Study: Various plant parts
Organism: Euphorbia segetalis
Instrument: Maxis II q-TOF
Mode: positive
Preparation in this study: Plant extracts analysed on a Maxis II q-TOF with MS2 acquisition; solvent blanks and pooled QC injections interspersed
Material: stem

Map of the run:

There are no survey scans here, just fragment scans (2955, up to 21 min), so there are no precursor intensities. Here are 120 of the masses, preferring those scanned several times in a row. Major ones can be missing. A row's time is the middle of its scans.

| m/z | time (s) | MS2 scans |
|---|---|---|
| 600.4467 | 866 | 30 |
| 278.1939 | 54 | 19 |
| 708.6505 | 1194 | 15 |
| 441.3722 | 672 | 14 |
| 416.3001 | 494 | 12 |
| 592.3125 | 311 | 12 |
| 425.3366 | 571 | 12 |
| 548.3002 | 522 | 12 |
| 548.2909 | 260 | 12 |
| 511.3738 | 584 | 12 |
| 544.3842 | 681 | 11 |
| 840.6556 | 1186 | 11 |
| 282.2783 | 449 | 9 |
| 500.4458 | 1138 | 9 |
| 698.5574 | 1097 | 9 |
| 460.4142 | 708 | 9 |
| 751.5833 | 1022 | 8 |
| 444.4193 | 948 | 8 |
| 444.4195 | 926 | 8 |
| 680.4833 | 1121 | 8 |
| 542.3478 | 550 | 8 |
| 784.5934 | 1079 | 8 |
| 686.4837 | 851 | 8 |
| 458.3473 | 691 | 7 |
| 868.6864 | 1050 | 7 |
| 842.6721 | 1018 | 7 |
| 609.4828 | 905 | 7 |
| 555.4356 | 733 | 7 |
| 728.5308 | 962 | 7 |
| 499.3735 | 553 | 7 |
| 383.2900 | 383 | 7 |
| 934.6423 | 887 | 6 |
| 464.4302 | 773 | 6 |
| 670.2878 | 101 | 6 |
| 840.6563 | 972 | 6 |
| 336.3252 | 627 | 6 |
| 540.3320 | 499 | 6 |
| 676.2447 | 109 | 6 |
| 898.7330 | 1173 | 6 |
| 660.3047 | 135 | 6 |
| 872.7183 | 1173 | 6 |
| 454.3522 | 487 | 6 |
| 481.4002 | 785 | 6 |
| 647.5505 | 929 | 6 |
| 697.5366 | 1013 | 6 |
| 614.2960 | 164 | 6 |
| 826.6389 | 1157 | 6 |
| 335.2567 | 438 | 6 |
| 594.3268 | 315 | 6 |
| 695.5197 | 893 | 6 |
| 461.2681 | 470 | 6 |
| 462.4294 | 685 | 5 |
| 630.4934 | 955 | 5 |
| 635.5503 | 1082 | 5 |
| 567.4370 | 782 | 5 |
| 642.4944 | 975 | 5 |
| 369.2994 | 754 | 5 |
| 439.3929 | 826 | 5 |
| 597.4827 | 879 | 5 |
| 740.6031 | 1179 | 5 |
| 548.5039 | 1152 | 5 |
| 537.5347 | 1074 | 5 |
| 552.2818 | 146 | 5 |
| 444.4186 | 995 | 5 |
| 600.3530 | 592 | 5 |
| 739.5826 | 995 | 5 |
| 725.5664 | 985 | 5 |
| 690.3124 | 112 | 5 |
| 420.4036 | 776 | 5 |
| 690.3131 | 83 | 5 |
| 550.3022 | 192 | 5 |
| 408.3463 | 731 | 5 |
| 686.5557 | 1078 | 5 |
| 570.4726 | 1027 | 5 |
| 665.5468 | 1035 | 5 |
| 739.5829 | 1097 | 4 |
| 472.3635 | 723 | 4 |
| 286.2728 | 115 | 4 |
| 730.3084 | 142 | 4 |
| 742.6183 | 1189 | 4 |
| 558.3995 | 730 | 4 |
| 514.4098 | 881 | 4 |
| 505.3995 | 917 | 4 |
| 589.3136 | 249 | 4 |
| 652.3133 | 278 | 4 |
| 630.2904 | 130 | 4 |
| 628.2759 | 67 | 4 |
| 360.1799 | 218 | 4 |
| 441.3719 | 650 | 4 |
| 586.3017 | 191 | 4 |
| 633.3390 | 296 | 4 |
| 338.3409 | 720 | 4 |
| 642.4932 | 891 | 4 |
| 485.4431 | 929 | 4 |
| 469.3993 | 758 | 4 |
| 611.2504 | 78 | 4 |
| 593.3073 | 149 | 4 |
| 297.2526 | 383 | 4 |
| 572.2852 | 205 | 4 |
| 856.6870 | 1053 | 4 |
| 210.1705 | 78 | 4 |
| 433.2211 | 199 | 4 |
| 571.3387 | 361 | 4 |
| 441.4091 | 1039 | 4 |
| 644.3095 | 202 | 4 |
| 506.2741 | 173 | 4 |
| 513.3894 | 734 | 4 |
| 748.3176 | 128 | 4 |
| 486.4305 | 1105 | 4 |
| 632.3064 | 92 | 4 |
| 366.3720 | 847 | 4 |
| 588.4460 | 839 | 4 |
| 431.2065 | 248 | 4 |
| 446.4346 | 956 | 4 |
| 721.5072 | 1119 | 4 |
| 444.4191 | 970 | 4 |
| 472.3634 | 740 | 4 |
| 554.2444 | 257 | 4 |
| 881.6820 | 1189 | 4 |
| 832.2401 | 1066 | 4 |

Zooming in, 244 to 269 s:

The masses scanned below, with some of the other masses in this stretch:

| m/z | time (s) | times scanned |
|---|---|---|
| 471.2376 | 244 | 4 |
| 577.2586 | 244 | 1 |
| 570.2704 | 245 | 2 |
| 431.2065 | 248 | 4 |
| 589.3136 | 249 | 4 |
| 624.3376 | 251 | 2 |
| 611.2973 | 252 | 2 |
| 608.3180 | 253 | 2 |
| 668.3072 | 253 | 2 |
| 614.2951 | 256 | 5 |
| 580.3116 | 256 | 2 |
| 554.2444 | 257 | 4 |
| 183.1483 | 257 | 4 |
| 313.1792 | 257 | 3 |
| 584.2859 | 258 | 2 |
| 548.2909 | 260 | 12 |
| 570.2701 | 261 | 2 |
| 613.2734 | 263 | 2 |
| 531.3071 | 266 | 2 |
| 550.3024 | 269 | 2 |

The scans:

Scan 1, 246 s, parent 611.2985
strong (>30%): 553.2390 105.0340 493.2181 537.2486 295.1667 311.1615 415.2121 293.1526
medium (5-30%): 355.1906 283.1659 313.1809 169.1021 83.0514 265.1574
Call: Ion formula C33H43N2O9+; adduct and structure open. Another ion of the same compound would help confirm this.
Peak assignments: 105.0340: C7H5O+; 169.1021: C13H13+; 265.1574: C19H21O+; 293.1526: C20H21O2+; 313.1809: C20H25O3+; 355.1906: C22H27O4+; 537.2486: C31H37O8+; 553.2390: C31H37O9+

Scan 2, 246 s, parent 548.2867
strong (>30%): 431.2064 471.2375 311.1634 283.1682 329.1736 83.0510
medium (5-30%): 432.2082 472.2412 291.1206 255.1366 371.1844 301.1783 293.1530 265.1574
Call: Likely formula C29H38O9 ([M+NH4]+, ion C29H42NO9+).
Possible structures for C29H38O9 [M+NH4]+ (probability): CC=C(C)C(=O)OC1C(OC(C)=O)C(C)=CC23OC2(CC(C)C3=O)C(=O)C(C)C(OC(C)=O)C2C1C2(C)C, p=0.14; something else, p=0.86
Peak assignments: 255.1366: C17H19O2+; 265.1574: C19H21O+; 283.1682: C19H23O2+; 291.1206: C16H19O5+; 293.1530: C20H21O2+; 301.1783: C19H25O3+; 311.1634: C20H23O3+; 329.1736: C20H25O4+; 371.1844: C22H27O5+; 431.2064: C24H31O7+; 471.2375: C27H35O7+

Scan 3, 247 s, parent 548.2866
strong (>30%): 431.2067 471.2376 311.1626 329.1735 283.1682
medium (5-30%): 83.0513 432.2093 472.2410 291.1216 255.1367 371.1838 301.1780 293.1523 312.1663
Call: Likely formula C29H38O9 ([M+NH4]+, ion C29H42NO9+).
Possible structures for C29H38O9 [M+NH4]+ (probability): CC=C(C)C(=O)OC1C(OC(C)=O)C(C)=CC23OC2(CC(C)C3=O)C(=O)C(C)C(OC(C)=O)C2C1C2(C)C, p=0.14; something else, p=0.86
Peak assignments: 255.1367: C17H19O2+; 283.1682: C19H23O2+; 291.1216: C16H19O5+; 293.1523: C20H21O2+; 301.1780: C19H25O3+; 311.1626: C20H23O3+; 329.1735: C20H25O4+; 371.1838: C22H27O5+; 431.2067: C24H31O7+; 471.2376: C27H35O7+

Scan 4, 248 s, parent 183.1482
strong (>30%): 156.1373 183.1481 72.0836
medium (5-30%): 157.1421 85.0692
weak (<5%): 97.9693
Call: Likely formula C10H18N2O ([M+H]+, ion C10H19N2O+).
Possible structures (probability): N-(1-cyano-2-methylpropyl)-3-methylbutanamide, CC(C)CC(=O)NC(C#N)C(C)C as [M+H]+, p=0.08; Valrocemide, CCCC(CCC)C(=O)NCC(N)=O as [M+H-H2O]+, p=0.04; N-(1-cyano-2-methylpropyl)-2,2-dimethylpropanamide, CC(C)C(C#N)NC(=O)C(C)(C)C as [M+H]+, p=0.04; something else, p=0.84
Peak assignments: 156.1373: C9H18NO+; 183.1481: C10H19N2O+ (precursor)

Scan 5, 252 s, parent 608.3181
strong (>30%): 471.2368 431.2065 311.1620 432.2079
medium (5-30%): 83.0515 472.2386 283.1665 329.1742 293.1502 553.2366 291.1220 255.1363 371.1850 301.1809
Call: Formula candidates: C28H51NO11P+, score 0.10.

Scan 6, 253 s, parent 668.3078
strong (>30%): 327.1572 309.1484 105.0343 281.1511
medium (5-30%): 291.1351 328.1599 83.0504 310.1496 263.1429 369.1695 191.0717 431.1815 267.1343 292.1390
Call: Likely formula C36H42O11 ([M+NH4]+, ion C36H46NO11+).
Peak assignments: 83.0504: C5H7O+; 105.0343: C7H5O+; 191.0717: C11H11O3+; 263.1429: C19H19O+; 267.1343: C18H19O2+; 281.1511: C19H21O2+; 291.1351: C20H19O2+; 309.1484: C20H21O3+; 327.1572: C20H23O4+; 369.1695: C22H25O5+; 431.1815: C27H27O5+

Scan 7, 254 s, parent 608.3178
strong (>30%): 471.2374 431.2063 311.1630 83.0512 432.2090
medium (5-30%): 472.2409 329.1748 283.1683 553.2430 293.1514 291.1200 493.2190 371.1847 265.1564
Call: Formula candidates: C28H51NO11P+, score 0.15.

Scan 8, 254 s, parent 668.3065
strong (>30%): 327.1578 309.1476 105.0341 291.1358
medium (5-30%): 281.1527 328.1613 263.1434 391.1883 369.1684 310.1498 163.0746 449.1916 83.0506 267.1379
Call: Likely formula C36H42O11 ([M+NH4]+, ion C36H46NO11+).
Peak assignments: 83.0506: C5H7O+; 105.0341: C7H5O+; 163.0746: C10H11O2+; 263.1434: C19H19O+; 267.1379: C18H19O2+; 281.1527: C19H21O2+; 291.1358: C20H19O2+; 309.1476: C20H21O3+; 327.1578: C20H23O4+; 369.1684: C22H25O5+; 391.1883: C25H27O4+; 449.1916: C27H29O6+

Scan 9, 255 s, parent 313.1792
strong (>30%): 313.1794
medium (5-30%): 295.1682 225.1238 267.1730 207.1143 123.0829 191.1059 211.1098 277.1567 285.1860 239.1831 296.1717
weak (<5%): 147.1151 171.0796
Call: Best ion formula, uncertain: C20H25O3+.
Peak assignments: 147.1151: C11H15+; 171.0796: C12H11O+; 191.1059: C12H15O2+; 207.1143: C16H15+; 211.1098: C15H15O+; 267.1730: C19H23O+; 277.1567: C20H21O+; 285.1860: C19H25O2+; 295.1682: C20H23O2+; 313.1794: C20H25O3+ (precursor)

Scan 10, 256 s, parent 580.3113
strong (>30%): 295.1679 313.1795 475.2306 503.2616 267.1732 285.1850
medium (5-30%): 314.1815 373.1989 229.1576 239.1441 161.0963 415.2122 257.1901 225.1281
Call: Likely formula C30H42O10 ([M+NH4]+, ion C30H46NO10+).
Peak assignments: 161.0963: C11H13O+; 225.1281: C16H17O+; 229.1576: C16H21O+; 239.1441: C17H19O+; 257.1901: C18H25O+; 267.1732: C19H23O+; 285.1850: C19H25O2+; 295.1679: C20H23O2+; 313.1795: C20H25O3+; 373.1989: C22H29O5+; 415.2122: C24H31O6+; 475.2306: C26H35O8+; 503.2616: C28H39O8+

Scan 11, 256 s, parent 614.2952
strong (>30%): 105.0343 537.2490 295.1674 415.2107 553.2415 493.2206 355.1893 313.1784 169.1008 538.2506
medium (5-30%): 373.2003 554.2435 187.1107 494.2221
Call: Best ion formula, uncertain: C33H44NO10+.
Peak assignments: 105.0343: C7H5O+; 169.1008: C13H13+; 187.1107: C13H15O+; 295.1674: C20H23O2+; 313.1784: C20H25O3+; 355.1893: C22H27O4+; 373.2003: C22H29O5+; 415.2107: C24H31O6+; 493.2206: C29H33O7+; 537.2490: C31H37O8+; 553.2415: C31H37O9+

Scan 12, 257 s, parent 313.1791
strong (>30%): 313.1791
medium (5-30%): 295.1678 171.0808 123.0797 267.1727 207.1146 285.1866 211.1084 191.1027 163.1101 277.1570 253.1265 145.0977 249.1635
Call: Best ion formula, uncertain: C20H25O3+. This scan alone may not settle the call.
Peak assignments: 123.0797: C8H11O+; 163.1101: C11H15O+; 171.0808: C12H11O+; 207.1146: C16H15+; 249.1635: C19H21+; 267.1727: C19H23O+; 277.1570: C20H21O+; 285.1866: C19H25O2+; 295.1678: C20H23O2+; 313.1791: C20H25O3+ (precursor)

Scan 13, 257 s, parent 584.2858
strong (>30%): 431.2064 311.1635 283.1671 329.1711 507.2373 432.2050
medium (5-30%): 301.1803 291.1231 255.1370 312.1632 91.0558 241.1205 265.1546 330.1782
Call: Formula candidates: C32H42NO9+, score 0.18.

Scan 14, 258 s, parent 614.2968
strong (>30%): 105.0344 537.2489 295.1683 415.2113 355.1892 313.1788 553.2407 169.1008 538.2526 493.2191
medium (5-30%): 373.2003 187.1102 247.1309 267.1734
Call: Likely formula C33H40O10 ([M+NH4]+, ion C33H44NO10+).
Peak assignments: 105.0344: C7H5O+; 169.1008: C13H13+; 187.1102: C13H15O+; 247.1309: C15H19O3+; 267.1734: C19H23O+; 295.1683: C20H23O2+; 313.1788: C20H25O3+; 355.1892: C22H27O4+; 373.2003: C22H29O5+; 415.2113: C24H31O6+; 493.2191: C29H33O7+; 537.2489: C31H37O8+; 553.2407: C31H37O9+

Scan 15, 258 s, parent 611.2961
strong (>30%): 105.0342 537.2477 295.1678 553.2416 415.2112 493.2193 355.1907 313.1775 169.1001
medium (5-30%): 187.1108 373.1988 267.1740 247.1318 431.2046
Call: Ion formula C33H43N2O9+; adduct and structure open. Another ion of the same compound would help confirm this.
Peak assignments: 105.0342: C7H5O+; 169.1001: C13H13+; 187.1108: C13H15O+; 247.1318: C15H19O3+; 267.1740: C19H23O+; 355.1907: C22H27O4+; 537.2477: C31H37O8+; 553.2416: C31H37O9+

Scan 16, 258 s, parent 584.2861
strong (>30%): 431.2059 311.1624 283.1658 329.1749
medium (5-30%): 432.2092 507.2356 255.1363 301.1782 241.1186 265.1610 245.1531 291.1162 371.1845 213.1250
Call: Formula candidates: C32H42NO9+, score 0.24.

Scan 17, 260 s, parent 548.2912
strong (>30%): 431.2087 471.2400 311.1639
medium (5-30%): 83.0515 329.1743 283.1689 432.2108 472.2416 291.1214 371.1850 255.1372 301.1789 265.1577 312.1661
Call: Ion formula C29H42NO9+; adduct and structure open.
Peak assignments: 255.1372: C17H19O2+; 265.1577: C19H21O+; 283.1689: C19H23O2+; 291.1214: C16H19O5+; 301.1789: C19H25O3+; 311.1639: C20H23O3+; 329.1743: C20H25O4+; 371.1850: C22H27O5+; 471.2400: C27H35O7+

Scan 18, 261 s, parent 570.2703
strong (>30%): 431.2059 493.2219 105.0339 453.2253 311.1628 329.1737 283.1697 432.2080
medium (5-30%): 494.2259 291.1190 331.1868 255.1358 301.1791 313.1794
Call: Likely formula C31H36O9 ([M+NH4]+, ion C31H40NO9+).
Peak assignments: 105.0339: C7H5O+; 255.1358: C17H19O2+; 283.1697: C19H23O2+; 301.1791: C19H25O3+; 311.1628: C20H23O3+; 313.1794: C20H25O3+; 329.1737: C20H25O4+; 331.1868: C20H27O4+; 431.2059: C24H31O7+; 453.2253: C27H33O6+; 493.2219: C29H33O7+

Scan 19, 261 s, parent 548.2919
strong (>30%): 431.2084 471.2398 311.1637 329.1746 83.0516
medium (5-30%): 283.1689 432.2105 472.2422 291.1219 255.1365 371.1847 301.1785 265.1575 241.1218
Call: Ion formula C29H42NO9+; adduct and structure open.
Peak assignments: 241.1218: C16H17O2+; 255.1365: C17H19O2+; 265.1575: C19H21O+; 283.1689: C19H23O2+; 291.1219: C16H19O5+; 301.1785: C19H25O3+; 311.1637: C20H23O3+; 329.1746: C20H25O4+; 371.1847: C22H27O5+; 471.2398: C27H35O7+

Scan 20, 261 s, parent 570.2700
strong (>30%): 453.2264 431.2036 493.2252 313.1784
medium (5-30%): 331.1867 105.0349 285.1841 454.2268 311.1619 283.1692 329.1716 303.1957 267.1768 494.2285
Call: Ion formula C29H41NNaO9+; adduct and structure open. Another ion of the same compound would help confirm this.
Peak assignments: 105.0349: C7H5O+; 454.2268: C26H32NO6+; 493.2252: C29H33O7+

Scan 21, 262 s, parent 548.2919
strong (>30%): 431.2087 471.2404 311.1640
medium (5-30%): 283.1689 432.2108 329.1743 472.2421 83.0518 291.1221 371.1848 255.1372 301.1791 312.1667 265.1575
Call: Ion formula C29H42NO9+; adduct and structure open.
Peak assignments: 255.1372: C17H19O2+; 265.1575: C19H21O+; 283.1689: C19H23O2+; 291.1221: C16H19O5+; 301.1791: C19H25O3+; 311.1640: C20H23O3+; 329.1743: C20H25O4+; 371.1848: C22H27O5+; 471.2404: C27H35O7+

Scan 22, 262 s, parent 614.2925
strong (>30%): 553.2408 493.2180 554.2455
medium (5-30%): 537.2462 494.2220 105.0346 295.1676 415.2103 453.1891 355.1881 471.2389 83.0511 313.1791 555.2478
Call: Best ion formula, uncertain: C33H44NO10+.
Peak assignments: 105.0346: C7H5O+; 295.1676: C20H23O2+; 313.1791: C20H25O3+; 355.1881: C22H27O4+; 415.2103: C24H31O6+; 453.1891: C26H29O7+; 471.2389: C27H35O7+; 493.2180: C29H33O7+; 537.2462: C31H37O8+; 553.2408: C31H37O9+

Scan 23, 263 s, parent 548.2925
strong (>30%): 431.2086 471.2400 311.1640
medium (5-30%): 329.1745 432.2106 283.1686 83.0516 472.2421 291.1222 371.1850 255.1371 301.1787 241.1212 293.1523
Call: Ion formula C29H42NO9+; adduct and structure open.
Peak assignments: 241.1212: C16H17O2+; 255.1371: C17H19O2+; 283.1686: C19H23O2+; 291.1222: C16H19O5+; 293.1523: C20H21O2+; 301.1787: C19H25O3+; 311.1640: C20H23O3+; 329.1745: C20H25O4+; 371.1850: C22H27O5+; 471.2400: C27H35O7+

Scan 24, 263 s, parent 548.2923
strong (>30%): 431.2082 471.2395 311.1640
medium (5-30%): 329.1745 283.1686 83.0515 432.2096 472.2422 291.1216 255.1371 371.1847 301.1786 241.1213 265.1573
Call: Likely formula C29H38O9 ([M+NH4]+, ion C29H42NO9+).
Possible structures for C29H38O9 [M+NH4]+ (probability): CC=C(C)C(=O)OC1C(OC(C)=O)C(C)=CC23OC2(CC(C)C3=O)C(=O)C(C)C(OC(C)=O)C2C1C2(C)C, p=0.14; something else, p=0.86
Peak assignments: 241.1213: C16H17O2+; 255.1371: C17H19O2+; 265.1573: C19H21O+; 283.1686: C19H23O2+; 291.1216: C16H19O5+; 301.1786: C19H25O3+; 311.1640: C20H23O3+; 329.1745: C20H25O4+; 371.1847: C22H27O5+; 431.2082: C24H31O7+; 471.2395: C27H35O7+

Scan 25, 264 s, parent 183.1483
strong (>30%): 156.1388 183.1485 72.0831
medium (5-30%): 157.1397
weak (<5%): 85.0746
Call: Likely formula C10H18N2O ([M+H]+, ion C10H19N2O+).
Possible structures (probability): N-(1-cyano-2-methylpropyl)-3-methylbutanamide, CC(C)CC(=O)NC(C#N)C(C)C as [M+H]+, p=0.08; Valrocemide, CCCC(CCC)C(=O)NCC(N)=O as [M+H-H2O]+, p=0.04; N-(1-cyano-2-methylpropyl)-2,2-dimethylpropanamide, CC(C)C(C#N)NC(=O)C(C)(C)C as [M+H]+, p=0.04; something else, p=0.84
Peak assignments: 156.1388: C9H18NO+; 183.1485: C10H19N2O+ (precursor)

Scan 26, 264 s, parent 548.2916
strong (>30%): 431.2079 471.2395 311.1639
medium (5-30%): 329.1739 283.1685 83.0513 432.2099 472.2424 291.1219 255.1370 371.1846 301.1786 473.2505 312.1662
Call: Likely formula C29H38O9 ([M+NH4]+, ion C29H42NO9+).
Possible structures for C29H38O9 [M+NH4]+ (probability): CC=C(C)C(=O)OC1C(OC(C)=O)C(C)=CC23OC2(CC(C)C3=O)C(=O)C(C)C(OC(C)=O)C2C1C2(C)C, p=0.14; something else, p=0.86
Peak assignments: 255.1370: C17H19O2+; 283.1685: C19H23O2+; 291.1219: C16H19O5+; 301.1786: C19H25O3+; 311.1639: C20H23O3+; 329.1739: C20H25O4+; 371.1846: C22H27O5+; 431.2079: C24H31O7+; 471.2395: C27H35O7+; 473.2505: C27H37O7+

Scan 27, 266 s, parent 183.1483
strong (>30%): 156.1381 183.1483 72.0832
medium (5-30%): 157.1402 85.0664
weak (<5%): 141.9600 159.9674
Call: Likely formula C10H18N2O ([M+H]+, ion C10H19N2O+).
Possible structures (probability): N-(1-cyano-2-methylpropyl)-3-methylbutanamide, CC(C)CC(=O)NC(C#N)C(C)C as [M+H]+, p=0.08; Valrocemide, CCCC(CCC)C(=O)NCC(N)=O as [M+H-H2O]+, p=0.04; N-(1-cyano-2-methylpropyl)-2,2-dimethylpropanamide, CC(C)C(C#N)NC(=O)C(C)(C)C as [M+H]+, p=0.04; something else, p=0.84
Peak assignments: 85.0664: C5H9O+; 156.1381: C9H18NO+; 183.1483: C10H19N2O+ (precursor)

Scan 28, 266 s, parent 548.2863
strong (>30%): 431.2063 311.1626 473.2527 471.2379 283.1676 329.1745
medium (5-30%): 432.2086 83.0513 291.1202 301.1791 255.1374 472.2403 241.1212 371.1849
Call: Likely formula C29H38O9 ([M+NH4]+, ion C29H42NO9+).
Possible structures for C29H38O9 [M+NH4]+ (probability): CC=C(C)C(=O)OC1C(OC(C)=O)C(C)=CC23OC2(CC(C)C3=O)C(=O)C(C)C(OC(C)=O)C2C1C2(C)C, p=0.14; something else, p=0.86
Peak assignments: 241.1212: C16H17O2+; 255.1374: C17H19O2+; 283.1676: C19H23O2+; 291.1202: C16H19O5+; 301.1791: C19H25O3+; 311.1626: C20H23O3+; 329.1745: C20H25O4+; 371.1849: C22H27O5+; 431.2063: C24H31O7+; 471.2379: C27H35O7+; 473.2527: C27H37O7+

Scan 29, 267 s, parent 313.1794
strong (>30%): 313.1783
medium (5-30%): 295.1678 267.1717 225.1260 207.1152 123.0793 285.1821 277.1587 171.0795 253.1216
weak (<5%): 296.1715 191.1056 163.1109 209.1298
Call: Best ion formula, uncertain: C20H25O3+. This scan alone may not settle the call.
Peak assignments: 123.0793: C8H11O+; 163.1109: C11H15O+; 171.0795: C12H11O+; 191.1056: C12H15O2+; 207.1152: C16H15+; 209.1298: C16H17+; 225.1260: C16H17O+; 253.1216: C17H17O2+; 267.1717: C19H23O+; 277.1587: C20H21O+; 285.1821: C19H25O2+; 295.1678: C20H23O2+; 313.1783: C20H25O3+ (precursor)

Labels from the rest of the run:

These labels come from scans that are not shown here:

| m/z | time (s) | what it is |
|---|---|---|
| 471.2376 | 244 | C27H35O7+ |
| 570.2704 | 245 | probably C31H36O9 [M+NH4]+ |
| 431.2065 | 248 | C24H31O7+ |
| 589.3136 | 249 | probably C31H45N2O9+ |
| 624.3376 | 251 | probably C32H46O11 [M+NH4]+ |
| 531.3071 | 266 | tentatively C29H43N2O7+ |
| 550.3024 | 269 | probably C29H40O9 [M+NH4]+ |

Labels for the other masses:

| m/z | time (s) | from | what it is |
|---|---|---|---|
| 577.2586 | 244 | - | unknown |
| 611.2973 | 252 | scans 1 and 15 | probably C33H43N2O9+ |
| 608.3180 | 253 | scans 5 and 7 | unknown |
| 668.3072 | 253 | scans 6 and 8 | probably C36H42O11 [M+NH4]+ |
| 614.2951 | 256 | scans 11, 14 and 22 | probably C33H40O10 [M+NH4]+ |
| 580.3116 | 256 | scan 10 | probably C30H42O10 [M+NH4]+ |
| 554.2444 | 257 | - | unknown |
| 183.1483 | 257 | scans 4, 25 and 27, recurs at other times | probably C10H18N2O [M+H]+ (perhaps background, or a peak's tail) |
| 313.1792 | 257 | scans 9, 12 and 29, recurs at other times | tentatively C20H25O3+ (perhaps background, or a peak's tail) |
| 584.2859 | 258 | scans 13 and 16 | unknown |
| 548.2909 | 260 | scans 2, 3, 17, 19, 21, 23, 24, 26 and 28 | probably C29H38O9 [M+NH4]+ |
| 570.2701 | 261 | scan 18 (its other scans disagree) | probably C31H36O9 [M+NH4]+ |
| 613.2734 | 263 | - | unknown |